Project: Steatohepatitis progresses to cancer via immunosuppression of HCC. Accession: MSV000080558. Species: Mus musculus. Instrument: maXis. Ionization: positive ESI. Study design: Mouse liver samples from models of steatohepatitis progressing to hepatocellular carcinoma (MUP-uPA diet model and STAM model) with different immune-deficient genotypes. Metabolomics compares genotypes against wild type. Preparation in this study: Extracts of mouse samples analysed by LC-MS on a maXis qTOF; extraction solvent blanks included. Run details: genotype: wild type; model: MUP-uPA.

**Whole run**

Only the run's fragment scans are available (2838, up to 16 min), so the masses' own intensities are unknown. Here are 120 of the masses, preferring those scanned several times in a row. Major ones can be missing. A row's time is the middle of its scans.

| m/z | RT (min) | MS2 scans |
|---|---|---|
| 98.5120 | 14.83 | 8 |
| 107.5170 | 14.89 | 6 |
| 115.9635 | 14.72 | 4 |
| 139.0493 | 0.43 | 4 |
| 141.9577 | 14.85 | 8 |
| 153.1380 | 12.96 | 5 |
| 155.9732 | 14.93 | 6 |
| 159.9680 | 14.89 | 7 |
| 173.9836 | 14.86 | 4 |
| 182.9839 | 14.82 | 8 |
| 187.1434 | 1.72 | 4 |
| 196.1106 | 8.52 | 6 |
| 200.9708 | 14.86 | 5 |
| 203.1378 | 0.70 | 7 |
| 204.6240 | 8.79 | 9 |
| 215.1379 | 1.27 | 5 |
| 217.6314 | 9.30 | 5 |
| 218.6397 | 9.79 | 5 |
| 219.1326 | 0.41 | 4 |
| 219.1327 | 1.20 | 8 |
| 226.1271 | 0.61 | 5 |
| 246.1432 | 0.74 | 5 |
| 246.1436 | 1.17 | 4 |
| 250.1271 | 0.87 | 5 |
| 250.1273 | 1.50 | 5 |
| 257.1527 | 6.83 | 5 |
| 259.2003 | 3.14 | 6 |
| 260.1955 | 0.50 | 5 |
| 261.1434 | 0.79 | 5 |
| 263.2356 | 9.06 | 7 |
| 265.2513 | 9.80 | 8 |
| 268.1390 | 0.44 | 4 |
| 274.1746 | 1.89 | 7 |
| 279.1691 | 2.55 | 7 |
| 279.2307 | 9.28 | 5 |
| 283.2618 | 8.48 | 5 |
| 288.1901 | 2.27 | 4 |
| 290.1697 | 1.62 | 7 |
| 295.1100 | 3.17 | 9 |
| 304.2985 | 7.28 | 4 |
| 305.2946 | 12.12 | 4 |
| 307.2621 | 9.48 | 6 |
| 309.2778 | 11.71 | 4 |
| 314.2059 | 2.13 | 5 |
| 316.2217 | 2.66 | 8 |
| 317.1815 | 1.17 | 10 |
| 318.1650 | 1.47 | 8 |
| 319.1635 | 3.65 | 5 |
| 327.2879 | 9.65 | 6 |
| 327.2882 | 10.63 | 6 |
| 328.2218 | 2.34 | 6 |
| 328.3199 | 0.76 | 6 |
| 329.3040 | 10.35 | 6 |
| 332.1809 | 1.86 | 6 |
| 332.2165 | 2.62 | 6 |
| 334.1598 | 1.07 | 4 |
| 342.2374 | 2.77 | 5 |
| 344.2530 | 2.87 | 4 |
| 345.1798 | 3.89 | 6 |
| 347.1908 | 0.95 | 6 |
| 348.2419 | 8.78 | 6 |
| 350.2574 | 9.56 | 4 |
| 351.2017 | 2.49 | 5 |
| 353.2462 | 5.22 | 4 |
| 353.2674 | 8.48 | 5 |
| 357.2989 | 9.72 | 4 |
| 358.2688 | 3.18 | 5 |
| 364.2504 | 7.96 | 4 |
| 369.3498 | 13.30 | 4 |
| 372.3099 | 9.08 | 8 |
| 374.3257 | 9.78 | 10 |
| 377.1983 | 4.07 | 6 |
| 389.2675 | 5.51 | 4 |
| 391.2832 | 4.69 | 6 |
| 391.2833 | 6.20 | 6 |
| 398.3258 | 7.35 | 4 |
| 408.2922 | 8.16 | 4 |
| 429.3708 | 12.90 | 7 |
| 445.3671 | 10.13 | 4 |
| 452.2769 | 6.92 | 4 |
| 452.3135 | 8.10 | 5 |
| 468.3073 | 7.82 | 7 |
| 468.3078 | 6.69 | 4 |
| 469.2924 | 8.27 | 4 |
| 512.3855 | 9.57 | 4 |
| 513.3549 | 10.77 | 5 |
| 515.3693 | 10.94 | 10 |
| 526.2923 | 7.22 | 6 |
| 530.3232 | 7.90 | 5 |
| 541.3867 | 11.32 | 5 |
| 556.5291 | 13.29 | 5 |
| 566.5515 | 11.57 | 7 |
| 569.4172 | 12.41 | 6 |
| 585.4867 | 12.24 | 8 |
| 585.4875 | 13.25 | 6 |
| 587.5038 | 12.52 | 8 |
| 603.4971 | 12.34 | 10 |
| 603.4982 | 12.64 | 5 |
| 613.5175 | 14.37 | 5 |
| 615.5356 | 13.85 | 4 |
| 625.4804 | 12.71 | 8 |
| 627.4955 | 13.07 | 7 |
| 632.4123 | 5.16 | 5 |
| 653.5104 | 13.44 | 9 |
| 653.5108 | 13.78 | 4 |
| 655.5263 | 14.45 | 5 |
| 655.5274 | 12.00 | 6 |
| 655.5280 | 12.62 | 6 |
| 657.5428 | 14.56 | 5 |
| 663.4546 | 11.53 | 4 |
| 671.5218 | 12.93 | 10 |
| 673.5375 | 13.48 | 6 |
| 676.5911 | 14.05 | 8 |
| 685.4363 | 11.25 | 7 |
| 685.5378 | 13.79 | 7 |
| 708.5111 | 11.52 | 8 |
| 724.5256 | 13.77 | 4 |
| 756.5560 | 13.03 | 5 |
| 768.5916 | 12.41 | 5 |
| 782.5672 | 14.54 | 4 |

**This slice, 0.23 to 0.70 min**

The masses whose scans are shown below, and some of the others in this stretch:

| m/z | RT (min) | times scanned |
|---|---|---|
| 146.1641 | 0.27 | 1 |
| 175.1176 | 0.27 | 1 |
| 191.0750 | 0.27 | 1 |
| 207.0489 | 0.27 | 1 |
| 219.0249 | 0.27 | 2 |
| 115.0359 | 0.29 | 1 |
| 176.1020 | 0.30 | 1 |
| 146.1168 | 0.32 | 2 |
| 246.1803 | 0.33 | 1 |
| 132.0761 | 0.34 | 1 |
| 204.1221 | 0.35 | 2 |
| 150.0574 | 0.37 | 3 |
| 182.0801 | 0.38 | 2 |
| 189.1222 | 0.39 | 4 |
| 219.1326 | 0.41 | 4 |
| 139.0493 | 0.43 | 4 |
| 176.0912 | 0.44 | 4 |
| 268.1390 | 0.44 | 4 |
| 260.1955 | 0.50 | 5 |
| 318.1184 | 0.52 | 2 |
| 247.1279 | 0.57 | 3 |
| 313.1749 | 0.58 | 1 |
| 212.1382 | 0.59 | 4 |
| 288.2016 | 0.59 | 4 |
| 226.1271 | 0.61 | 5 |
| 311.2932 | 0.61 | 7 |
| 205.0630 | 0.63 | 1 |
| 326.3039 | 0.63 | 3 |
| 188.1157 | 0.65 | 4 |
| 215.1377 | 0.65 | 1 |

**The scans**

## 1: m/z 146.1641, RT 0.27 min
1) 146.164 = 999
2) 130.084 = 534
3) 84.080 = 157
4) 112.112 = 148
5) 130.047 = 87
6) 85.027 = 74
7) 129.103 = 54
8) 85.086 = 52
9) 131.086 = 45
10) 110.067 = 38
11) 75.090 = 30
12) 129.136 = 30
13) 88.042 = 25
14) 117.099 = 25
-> Composition C7H20N3+; not identified further.

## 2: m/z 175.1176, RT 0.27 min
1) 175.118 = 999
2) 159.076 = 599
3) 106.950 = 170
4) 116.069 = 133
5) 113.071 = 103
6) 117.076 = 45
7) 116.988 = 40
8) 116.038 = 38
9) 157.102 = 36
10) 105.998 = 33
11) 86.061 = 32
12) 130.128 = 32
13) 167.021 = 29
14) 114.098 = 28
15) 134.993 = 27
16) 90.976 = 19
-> Composition C6H15N4O2+; not identified further. This scan alone may not settle the call.

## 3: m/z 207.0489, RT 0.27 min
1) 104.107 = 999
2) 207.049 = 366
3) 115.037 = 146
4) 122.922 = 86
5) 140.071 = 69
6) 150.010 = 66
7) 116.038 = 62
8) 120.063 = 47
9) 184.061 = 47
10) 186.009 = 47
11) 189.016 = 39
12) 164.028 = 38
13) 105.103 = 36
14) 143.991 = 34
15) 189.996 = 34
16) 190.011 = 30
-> Formula: undetermined. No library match.

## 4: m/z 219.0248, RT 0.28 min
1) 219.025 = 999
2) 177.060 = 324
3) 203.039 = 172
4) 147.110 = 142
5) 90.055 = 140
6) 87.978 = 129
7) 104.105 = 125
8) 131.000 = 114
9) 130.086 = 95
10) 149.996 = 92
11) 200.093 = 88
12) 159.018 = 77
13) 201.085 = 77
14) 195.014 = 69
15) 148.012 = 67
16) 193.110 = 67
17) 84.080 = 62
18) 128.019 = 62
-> Formula: undetermined. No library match.

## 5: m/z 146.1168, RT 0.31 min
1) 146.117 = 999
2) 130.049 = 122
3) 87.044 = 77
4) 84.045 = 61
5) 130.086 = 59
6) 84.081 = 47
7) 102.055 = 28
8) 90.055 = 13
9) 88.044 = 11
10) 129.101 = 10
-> Composition C7H16NO2+; not identified further.
Assigned peaks: 84.045: C4H6NO+ | 84.081: C5H10N+ loss of C2H6O2 | 87.044: C4H7O2+ loss of C3H9N | 90.055: C3H8NO2+ loss of C4H8 | 102.055: C4H8NO2+ loss of C3H8 | 130.086: C6H12NO2+ loss of CH4 | 146.117: precursor

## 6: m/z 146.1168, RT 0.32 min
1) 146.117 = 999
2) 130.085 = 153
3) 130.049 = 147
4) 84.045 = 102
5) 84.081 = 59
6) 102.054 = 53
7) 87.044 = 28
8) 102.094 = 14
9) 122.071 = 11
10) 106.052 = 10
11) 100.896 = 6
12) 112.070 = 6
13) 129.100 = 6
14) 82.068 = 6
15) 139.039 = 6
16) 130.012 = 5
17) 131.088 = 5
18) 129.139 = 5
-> Composition C7H16NO2+; not identified further.
Assigned peaks: 84.045: C4H6NO+ | 84.081: C5H10N+ loss of C2H6O2 | 87.044: C4H7O2+ loss of C3H9N | 102.054: C4H8NO2+ loss of C3H8 | 130.085: C6H12NO2+ loss of CH4 | 146.117: precursor

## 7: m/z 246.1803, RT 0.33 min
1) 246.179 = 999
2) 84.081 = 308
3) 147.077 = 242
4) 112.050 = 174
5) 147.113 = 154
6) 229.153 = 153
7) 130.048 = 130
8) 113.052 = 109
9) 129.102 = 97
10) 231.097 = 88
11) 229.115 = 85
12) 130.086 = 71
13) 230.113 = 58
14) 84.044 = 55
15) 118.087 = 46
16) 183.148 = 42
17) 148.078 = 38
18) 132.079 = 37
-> Ion C11H24N3O3+, likely [M+H]+ of C11H23N3O3; structure open. Class: Carboxylic acids and derivatives.
Assigned peaks: 84.044: C4H6NO+ | 84.081: C5H10N+ | 112.050: C4H6N3O+ | 118.087: C5H12NO2+ | 129.102: C6H13N2O+ | 130.048: C5H8NO3+ | 130.086: C6H12NO2+ | 132.079: C9H10N+ | 147.077: C5H11N2O3+ loss of C6H13N | 147.113: C6H15N2O2+ loss of C5H9NO | 183.148: C10H19N2O+ loss of CH5NO2 | 229.153: C11H21N2O3+ loss of NH3 | 246.179: precursor
Candidates for C11H23N3O3 [M+H]+, with the chance of each: Valyllysine, CC(C)C(N)C(=O)NC(CCCCN)C(=O)O 0.22 | Lysylvaline, CC(C)C(NC(=O)C(N)CCCCN)C(=O)O 0.09 | 2-amino-6-(5-aminopentanoylamino)hexanoic acid, NCCCCC(=O)NCCCCC(N)C(=O)O 0.08 | none of these 0.61

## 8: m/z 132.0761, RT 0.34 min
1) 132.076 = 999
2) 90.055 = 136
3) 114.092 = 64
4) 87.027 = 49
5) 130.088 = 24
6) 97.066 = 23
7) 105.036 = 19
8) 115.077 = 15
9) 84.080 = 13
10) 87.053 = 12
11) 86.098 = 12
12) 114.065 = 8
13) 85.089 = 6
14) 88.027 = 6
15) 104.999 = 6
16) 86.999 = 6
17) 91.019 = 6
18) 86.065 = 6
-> Tentatively Creatine, CN(CC(=O)O)C(=N)N (C4H9N3O2, [M+H]+).

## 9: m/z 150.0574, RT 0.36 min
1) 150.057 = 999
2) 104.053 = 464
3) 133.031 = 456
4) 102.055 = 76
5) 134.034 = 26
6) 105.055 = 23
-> Methionine, CSCCC(N)C(=O)O; C5H11NO2S, [M+H]+. No standard was run. Class: Carboxylic acids and derivatives.
Assigned peaks: 102.055: C4H8NO2+ loss of CH4S | 104.053: C4H10NS+ loss of CH2O2 | 133.031: C5H9O2S+ loss of NH3 | 150.057: precursor
Candidates for C5H11NO2S [M+H]+, with the chance of each: Methionine, CSCCC(N)C(=O)O 0.91 | none of these 0.09

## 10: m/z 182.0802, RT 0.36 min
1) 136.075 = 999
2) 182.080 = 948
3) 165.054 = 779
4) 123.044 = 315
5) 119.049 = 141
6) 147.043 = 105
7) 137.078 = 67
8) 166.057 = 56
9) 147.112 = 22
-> Tyrosine, C9H11NO3, [M+H]+, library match (level 2). SMILES NC(Cc1ccc(O)cc1)C(=O)O.
Assigned peaks: 119.049: C8H7O+ loss of CH5NO2 | 123.044: C7H7O2+ loss of C2H5NO | 136.075: C8H10NO+ loss of CH2O2 | 147.043: C9H7O2+ loss of H2O + NH3 | 165.054: C9H9O3+ loss of NH3 | 182.080: precursor

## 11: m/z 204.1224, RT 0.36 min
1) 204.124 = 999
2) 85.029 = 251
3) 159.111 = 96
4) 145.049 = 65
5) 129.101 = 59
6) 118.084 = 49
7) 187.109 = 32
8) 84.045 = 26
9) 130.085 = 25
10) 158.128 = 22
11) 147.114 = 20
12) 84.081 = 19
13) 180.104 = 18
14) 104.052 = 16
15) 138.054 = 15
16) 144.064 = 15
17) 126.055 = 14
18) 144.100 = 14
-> Composition C9H18NO4+; not identified further.
Assigned peaks: 84.045: C4H6NO+ | 84.081: C5H10N+ | 85.029: C4H5O2+ | 126.055: C6H8NO2+ | 130.085: C6H12NO2+ loss of C3H6O2 | 138.054: C7H8NO2+ | 144.064: C6H10NO3+ loss of C3H8O | 144.100: C7H14NO2+ loss of C2H4O2 | 145.049: C6H9O4+ loss of C3H9N | 204.124: precursor

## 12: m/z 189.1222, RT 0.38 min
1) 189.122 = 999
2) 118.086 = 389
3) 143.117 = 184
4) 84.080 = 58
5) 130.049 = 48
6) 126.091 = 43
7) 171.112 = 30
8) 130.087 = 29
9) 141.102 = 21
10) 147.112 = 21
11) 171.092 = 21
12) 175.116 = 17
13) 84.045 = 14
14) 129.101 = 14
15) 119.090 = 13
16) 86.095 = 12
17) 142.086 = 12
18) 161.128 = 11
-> Composition C8H17N2O3+; not identified further. Class: Carboxylic acids and derivatives. Possibly formed in the source.
Assigned peaks: 84.080: C5H10N+ | 118.086: C5H12NO2+ loss of C3H5NO | 126.091: C7H12NO+ loss of CH5NO2 | 130.049: C5H8NO3+ loss of C3H9N | 130.087: C6H12NO2+ loss of C2H5NO | 141.102: C7H13N2O+ loss of CH4O2 | 143.117: C7H15N2O+ loss of CH2O2 | 147.112: C6H15N2O2+ loss of C2H2O | 171.112: C8H15N2O2+ loss of H2O | 189.122: precursor

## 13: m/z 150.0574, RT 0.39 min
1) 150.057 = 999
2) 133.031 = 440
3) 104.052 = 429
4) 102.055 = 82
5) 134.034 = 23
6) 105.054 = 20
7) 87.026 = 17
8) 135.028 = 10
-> Composition C5H12NO2S+; not identified further.
Assigned peaks: 102.055: C4H8NO2+ loss of CH4S | 104.052: C4H10NS+ loss of CH2O2 | 133.031: C5H9O2S+ loss of NH3 | 150.057: precursor

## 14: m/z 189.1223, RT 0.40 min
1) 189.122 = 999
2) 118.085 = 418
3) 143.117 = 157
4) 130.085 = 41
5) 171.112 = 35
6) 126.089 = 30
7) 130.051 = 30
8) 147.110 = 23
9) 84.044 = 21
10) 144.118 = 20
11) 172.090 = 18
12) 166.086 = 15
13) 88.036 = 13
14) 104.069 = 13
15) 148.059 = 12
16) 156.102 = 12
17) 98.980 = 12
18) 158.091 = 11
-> Ion C8H17N2O3+, likely [M+H]+ of C8H16N2O3; structure open. Class: Carboxylic acids and derivatives.
Assigned peaks: 84.044: C4H6NO+ | 118.085: C5H12NO2+ loss of C3H5NO | 130.085: C6H12NO2+ loss of C2H5NO | 143.117: C7H15N2O+ loss of CH2O2 | 171.112: C8H15N2O2+ loss of H2O | 189.122: precursor
Candidates for C8H16N2O3 [M+H]+, with the chance of each: Ala-Val, CC(N)C(=O)NC(C(=O)O)C(C)C 0.13 | 2-(3-aminopropanoylamino)-3-methylbutanoic acid, CC(C)C(NC(=O)CCN)C(=O)O 0.11 | N-alpha-acetyllysine, CC(=O)NC(CCCCN)C(=O)O 0.03 | none of these 0.73

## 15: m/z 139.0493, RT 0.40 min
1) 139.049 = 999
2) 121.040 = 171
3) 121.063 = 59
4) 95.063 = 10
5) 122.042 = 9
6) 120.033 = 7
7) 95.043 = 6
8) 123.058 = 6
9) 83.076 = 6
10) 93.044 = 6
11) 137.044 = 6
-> Tentatively Urocanic acid, O=C(O)C=Cc1cnc[nH]1 (C6H6N2O2, [M+H]+).
Assigned peaks: 121.040: C6H5N2O+ loss of H2O | 139.049: precursor
Candidates for C6H6N2O2 [M+H]+, with the chance of each: Urocanic acid, O=C(O)C=Cc1cnc[nH]1 0.61 | none of these 0.39

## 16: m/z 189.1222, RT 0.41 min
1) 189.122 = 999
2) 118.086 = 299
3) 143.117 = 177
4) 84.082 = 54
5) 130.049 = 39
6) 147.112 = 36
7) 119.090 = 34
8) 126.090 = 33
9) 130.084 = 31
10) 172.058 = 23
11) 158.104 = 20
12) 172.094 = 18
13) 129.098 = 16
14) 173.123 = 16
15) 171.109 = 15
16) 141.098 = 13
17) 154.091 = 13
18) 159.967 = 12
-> Ion C8H17N2O3+, likely [M+H]+ of C8H16N2O3; structure open. Class: Carboxylic acids and derivatives.
Assigned peaks: 84.082: C5H10N+ | 118.086: C5H12NO2+ loss of C3H5NO | 126.090: C7H12NO+ loss of CH5NO2 | 130.049: C5H8NO3+ loss of C3H9N | 143.117: C7H15N2O+ loss of CH2O2 | 147.112: C6H15N2O2+ loss of C2H2O | 189.122: precursor
Candidates for C8H16N2O3 [M+H]+, with the chance of each: Ala-Val, CC(N)C(=O)NC(C(=O)O)C(C)C 0.13 | 2-(3-aminopropanoylamino)-3-methylbutanoic acid, CC(C)C(NC(=O)CCN)C(=O)O 0.11 | N-alpha-acetyllysine, CC(=O)NC(CCCCN)C(=O)O 0.03 | none of these 0.73

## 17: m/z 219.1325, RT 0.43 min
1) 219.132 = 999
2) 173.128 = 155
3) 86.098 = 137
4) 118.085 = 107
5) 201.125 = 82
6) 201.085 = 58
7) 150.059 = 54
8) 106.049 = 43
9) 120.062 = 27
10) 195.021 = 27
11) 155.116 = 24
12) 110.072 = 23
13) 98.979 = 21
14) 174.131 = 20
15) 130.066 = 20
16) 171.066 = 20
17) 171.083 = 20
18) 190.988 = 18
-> Ion formula probably C9H19N2O4+.

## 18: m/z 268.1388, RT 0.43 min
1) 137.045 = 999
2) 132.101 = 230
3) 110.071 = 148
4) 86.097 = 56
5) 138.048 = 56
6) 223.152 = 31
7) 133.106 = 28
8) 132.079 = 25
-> Ion formula probably C10H22NO7+. This ion alone may not settle the call.
Assigned peaks: 86.097: C5H12N+ | 132.101: C6H14NO2+ | 137.045: C4H9O5+

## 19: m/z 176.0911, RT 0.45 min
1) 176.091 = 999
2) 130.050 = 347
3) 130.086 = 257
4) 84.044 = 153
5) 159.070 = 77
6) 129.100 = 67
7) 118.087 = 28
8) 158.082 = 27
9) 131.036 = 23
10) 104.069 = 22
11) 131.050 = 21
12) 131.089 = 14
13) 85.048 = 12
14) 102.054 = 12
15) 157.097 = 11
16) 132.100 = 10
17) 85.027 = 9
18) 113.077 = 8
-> Tentatively Poly(gamma-ethyl L-glutamate), CCOC(=O)CCC(N)C(=O)O (C7H13NO4, [M+H]+). Class: Carboxylic acids and derivatives.
Assigned peaks: 84.044: C4H6NO+ loss of C3H8O3 | 104.069: C4H10NO2+ loss of C3H4O2 | 118.087: C5H12NO2+ loss of C2H2O2 | 130.050: C5H8NO3+ loss of C2H6O | 130.086: C6H12NO2+ loss of CH2O2 | 158.082: C7H12NO3+ loss of H2O | 176.091: precursor
Candidates for C7H13NO4 [M+H]+, with the chance of each: Poly(gamma-ethyl L-glutamate), CCOC(=O)CCC(N)C(=O)O 0.69 | none of these 0.31

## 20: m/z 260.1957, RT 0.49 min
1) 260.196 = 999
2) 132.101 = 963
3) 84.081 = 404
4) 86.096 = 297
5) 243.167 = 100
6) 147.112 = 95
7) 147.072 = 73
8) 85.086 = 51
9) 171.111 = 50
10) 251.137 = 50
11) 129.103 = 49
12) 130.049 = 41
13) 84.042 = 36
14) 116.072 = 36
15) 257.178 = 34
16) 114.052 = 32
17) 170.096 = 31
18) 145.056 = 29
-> Ion C12H26N3O3+, likely [M+H]+ of C12H25N3O3; structure open. Class: Carboxylic acids and derivatives.
Assigned peaks: 84.081: C5H10N+ | 86.096: C5H12N+ | 129.103: C6H13N2O+ | 130.049: C5H8NO3+ | 132.101: C6H14NO2+ | 147.112: C6H15N2O2+ | 171.111: C8H15N2O2+ loss of C4H11NO | 260.196: precursor

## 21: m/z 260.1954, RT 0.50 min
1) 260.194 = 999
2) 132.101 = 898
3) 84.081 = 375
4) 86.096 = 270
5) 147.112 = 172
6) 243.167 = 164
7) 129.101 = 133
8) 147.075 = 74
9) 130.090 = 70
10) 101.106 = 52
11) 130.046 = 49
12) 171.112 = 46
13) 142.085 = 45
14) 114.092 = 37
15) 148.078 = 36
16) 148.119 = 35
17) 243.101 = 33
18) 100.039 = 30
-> Tentatively Lysyl-Isoleucine, CCC(C)C(NC(=O)C(N)CCCCN)C(=O)O or a related isomer (C12H25N3O3, [M+H]+). Class: Carboxylic acids and derivatives.
Assigned peaks: 84.081: C5H10N+ | 86.096: C5H12N+ | 101.106: C5H13N2+ | 114.092: C6H12NO+ | 129.101: C6H13N2O+ | 132.101: C6H14NO2+ | 142.085: C7H12NO2+ | 147.075: C5H11N2O3+ | 147.112: C6H15N2O2+ | 171.112: C8H15N2O2+ loss of C4H11NO | 243.167: C12H23N2O3+ loss of NH3 | 260.194: precursor

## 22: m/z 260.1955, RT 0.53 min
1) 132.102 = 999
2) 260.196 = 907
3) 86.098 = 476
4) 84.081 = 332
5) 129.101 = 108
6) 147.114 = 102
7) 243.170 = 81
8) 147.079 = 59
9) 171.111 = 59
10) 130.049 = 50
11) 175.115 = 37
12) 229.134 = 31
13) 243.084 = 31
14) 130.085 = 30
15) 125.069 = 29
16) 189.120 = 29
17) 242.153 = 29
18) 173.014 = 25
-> Ion C12H26N3O3+, likely [M+H]+ of C12H25N3O3; structure open. Class: Carboxylic acids and derivatives.
Assigned peaks: 84.081: C5H10N+ | 129.101: C6H13N2O+ | 130.049: C5H8NO3+ | 132.102: C6H14NO2+ | 147.114: C6H15N2O2+ | 171.111: C8H15N2O2+ loss of C4H11NO | 243.170: C12H23N2O3+ loss of NH3 | 260.196: precursor

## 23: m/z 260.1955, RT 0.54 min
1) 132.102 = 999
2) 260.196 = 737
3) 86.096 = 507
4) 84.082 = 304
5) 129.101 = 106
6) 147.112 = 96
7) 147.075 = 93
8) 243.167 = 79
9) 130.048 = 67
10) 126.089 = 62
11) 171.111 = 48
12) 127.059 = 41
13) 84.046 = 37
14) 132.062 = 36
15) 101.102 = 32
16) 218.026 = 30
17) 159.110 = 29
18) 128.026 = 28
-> Ion C12H26N3O3+, likely [M+H]+ of C12H25N3O3; structure open. Class: Carboxylic acids and derivatives.
Assigned peaks: 84.082: C5H10N+ | 86.096: C5H12N+ | 129.101: C6H13N2O+ | 132.102: C6H14NO2+ | 147.075: C5H11N2O3+ | 147.112: C6H15N2O2+ | 171.111: C8H15N2O2+ loss of C4H11NO | 243.167: C12H23N2O3+ loss of NH3 | 260.196: precursor

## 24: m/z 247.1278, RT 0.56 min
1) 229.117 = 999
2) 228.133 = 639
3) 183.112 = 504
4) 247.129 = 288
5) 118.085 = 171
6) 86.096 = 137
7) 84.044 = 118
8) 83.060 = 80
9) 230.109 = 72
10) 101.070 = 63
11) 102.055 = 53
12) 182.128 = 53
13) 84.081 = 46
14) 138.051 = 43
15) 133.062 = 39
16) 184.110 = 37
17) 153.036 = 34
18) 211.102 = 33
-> Tentatively H-glu-val-oh, CC(C)C(NC(=O)C(N)CCC(=O)O)C(=O)O or a related isomer (C10H18N2O5, [M+H]+). Class: Carboxylic acids and derivatives.
Assigned peaks: 83.060: C4H7N2+ | 84.044: C4H6NO+ | 84.081: C5H10N+ | 86.096: C5H12N+ | 101.070: C4H9N2O+ | 102.055: C4H8NO2+ | 118.085: C5H12NO2+ | 183.112: C9H15N2O2+ loss of CH2O2 + H2O | 229.117: C10H17N2O4+ loss of H2O | 247.129: precursor

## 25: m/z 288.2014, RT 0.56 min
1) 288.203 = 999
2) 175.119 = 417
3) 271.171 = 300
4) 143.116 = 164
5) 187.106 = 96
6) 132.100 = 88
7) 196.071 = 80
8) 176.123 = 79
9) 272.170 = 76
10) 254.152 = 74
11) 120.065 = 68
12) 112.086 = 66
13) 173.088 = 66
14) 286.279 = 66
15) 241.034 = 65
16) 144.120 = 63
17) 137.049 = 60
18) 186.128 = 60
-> Composition C12H26N5O3+; not identified further. This scan alone may not settle the call.

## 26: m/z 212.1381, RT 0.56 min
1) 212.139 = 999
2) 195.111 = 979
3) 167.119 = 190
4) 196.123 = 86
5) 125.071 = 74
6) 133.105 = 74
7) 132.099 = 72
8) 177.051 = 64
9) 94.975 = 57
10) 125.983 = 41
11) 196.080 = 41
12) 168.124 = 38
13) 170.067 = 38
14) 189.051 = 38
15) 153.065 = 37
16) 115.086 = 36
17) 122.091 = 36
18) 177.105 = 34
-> Composition C10H18N3O2+; not identified further. This scan alone may not settle the call.
Assigned peaks: 125.071: C6H9N2O+ loss of C4H9NO | 167.119: C9H15N2O+ loss of CH3NO | 195.111: C10H15N2O2+ loss of NH3 | 212.139: precursor
Candidates for C10H17N3O2 [M+H]+, with the chance of each: NCCCC1NC(=O)C2CCCN2C1=O 0.25 | none of these 0.75

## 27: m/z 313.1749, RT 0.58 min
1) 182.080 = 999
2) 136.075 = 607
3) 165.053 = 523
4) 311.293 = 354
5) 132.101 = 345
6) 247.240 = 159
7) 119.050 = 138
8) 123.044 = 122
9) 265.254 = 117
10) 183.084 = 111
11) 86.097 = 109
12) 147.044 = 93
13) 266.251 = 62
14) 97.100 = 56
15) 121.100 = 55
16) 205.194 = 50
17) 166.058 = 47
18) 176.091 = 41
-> By mass alone: 97.100 C7H13+, 86.097 C5H12N+. Formula candidates: C15H25N2O5+, score 0.16. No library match.

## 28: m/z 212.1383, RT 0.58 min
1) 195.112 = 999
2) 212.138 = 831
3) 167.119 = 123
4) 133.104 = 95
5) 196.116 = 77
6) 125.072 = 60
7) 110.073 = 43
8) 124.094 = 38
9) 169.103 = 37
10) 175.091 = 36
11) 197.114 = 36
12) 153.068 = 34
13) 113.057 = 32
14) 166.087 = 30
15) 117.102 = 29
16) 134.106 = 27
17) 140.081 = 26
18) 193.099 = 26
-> Composition C10H18N3O2+; not identified further.
Assigned peaks: 167.119: C9H15N2O+ loss of CH3NO | 195.112: C10H15N2O2+ loss of NH3 | 212.138: precursor
Candidates for C10H17N3O2 [M+H]+, with the chance of each: NCCCC1NC(=O)C2CCCN2C1=O 0.28 | none of these 0.72

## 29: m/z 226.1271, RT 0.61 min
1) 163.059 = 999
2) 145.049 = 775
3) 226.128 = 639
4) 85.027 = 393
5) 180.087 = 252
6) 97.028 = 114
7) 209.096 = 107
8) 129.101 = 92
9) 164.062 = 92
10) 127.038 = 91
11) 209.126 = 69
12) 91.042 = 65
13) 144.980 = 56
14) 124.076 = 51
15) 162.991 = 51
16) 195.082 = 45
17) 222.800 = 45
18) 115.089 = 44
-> Composition C8H20NO6+; not identified further. Class: Organooxygen compounds.
Assigned peaks: 85.027: C4H5O2+ | 97.028: C5H5O2+ | 127.038: C6H7O3+ | 145.049: C6H9O4+ | 163.059: C6H11O5+ | 180.087: C6H14NO5+ loss of C2H6O | 226.128: precursor

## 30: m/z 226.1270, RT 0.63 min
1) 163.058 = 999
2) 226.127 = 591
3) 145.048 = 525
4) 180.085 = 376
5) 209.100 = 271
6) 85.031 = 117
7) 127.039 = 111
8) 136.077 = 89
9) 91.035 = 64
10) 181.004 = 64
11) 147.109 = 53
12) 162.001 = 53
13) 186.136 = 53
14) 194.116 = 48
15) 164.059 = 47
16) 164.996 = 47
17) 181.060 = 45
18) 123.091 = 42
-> Composition C8H20NO6+; not identified further.
Assigned peaks: 127.039: C6H7O3+ | 145.048: C6H9O4+ | 163.058: C6H11O5+ | 180.085: C6H14NO5+ loss of C2H6O | 209.100: C8H17O6+ loss of NH3 | 226.127: precursor

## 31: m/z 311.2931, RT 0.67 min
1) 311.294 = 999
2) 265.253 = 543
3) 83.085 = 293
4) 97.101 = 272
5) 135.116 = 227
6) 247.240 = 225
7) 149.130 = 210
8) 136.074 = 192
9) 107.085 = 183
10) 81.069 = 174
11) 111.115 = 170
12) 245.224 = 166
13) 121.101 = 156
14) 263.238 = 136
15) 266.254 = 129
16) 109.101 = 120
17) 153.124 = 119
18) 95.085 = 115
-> Composition C20H39O2+; not identified further. Possibly formed in the source.
Assigned peaks: 81.069: C6H9+ | 83.085: C6H11+ | 95.085: C7H11+ | 97.101: C7H13+ | 107.085: C8H11+ | 109.101: C8H13+ | 121.101: C9H13+ | 135.116: C10H15+ | 245.224: C18H29+ | 247.240: C18H31+ | 263.238: C18H31O+ | 265.253: C18H33O+ loss of C2H6O | 311.294: precursor

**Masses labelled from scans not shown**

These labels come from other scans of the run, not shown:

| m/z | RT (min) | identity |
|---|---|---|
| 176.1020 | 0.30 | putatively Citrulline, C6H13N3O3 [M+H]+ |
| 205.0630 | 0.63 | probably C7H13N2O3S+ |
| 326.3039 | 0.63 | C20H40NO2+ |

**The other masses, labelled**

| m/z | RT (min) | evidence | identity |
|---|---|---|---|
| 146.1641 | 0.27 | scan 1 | probably C7H20N3+ |
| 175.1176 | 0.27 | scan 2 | probably C6H15N4O2+ |
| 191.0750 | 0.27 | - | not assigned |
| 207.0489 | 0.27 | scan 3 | not assigned |
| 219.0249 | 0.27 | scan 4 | not assigned |
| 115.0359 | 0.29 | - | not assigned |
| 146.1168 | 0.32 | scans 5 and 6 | C7H16NO2+ |
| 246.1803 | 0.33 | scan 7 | probably C11H23N3O3 [M+H]+ |
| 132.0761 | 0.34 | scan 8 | tentatively Creatine, C4H9N3O2 [M+H]+ |
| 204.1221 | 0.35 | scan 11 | C9H18NO4+ |
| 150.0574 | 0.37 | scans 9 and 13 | Methionine, C5H11NO2S [M+H]+ |
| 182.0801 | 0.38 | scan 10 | putatively Tyrosine, C9H11NO3 [M+H]+ |
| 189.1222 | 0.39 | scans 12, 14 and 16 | probably C8H16N2O3 [M+H]+ |
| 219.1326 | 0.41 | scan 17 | tentatively C9H19N2O4+ |
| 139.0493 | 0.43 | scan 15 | tentatively Urocanic acid, C6H6N2O2 [M+H]+ |
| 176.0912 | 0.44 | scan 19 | tentatively Poly(gamma-ethyl L-glutamate), C7H13NO4 [M+H]+ |
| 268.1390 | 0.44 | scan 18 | tentatively C10H22NO7+ |
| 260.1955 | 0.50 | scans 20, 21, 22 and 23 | tentatively Lysyl-Isoleucine or an isomer, C12H25N3O3 [M+H]+ |
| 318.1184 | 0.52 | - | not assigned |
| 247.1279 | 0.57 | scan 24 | tentatively H-glu-val-oh or an isomer, C10H18N2O5 [M+H]+ |
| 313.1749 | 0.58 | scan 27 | not assigned |
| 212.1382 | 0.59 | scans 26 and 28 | probably C10H18N3O2+ |
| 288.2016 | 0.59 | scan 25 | probably C12H26N5O3+ |
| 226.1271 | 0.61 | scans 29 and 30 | C8H20NO6+ |
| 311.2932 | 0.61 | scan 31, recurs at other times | C20H39O2+ (perhaps background, or a peak's tail) |
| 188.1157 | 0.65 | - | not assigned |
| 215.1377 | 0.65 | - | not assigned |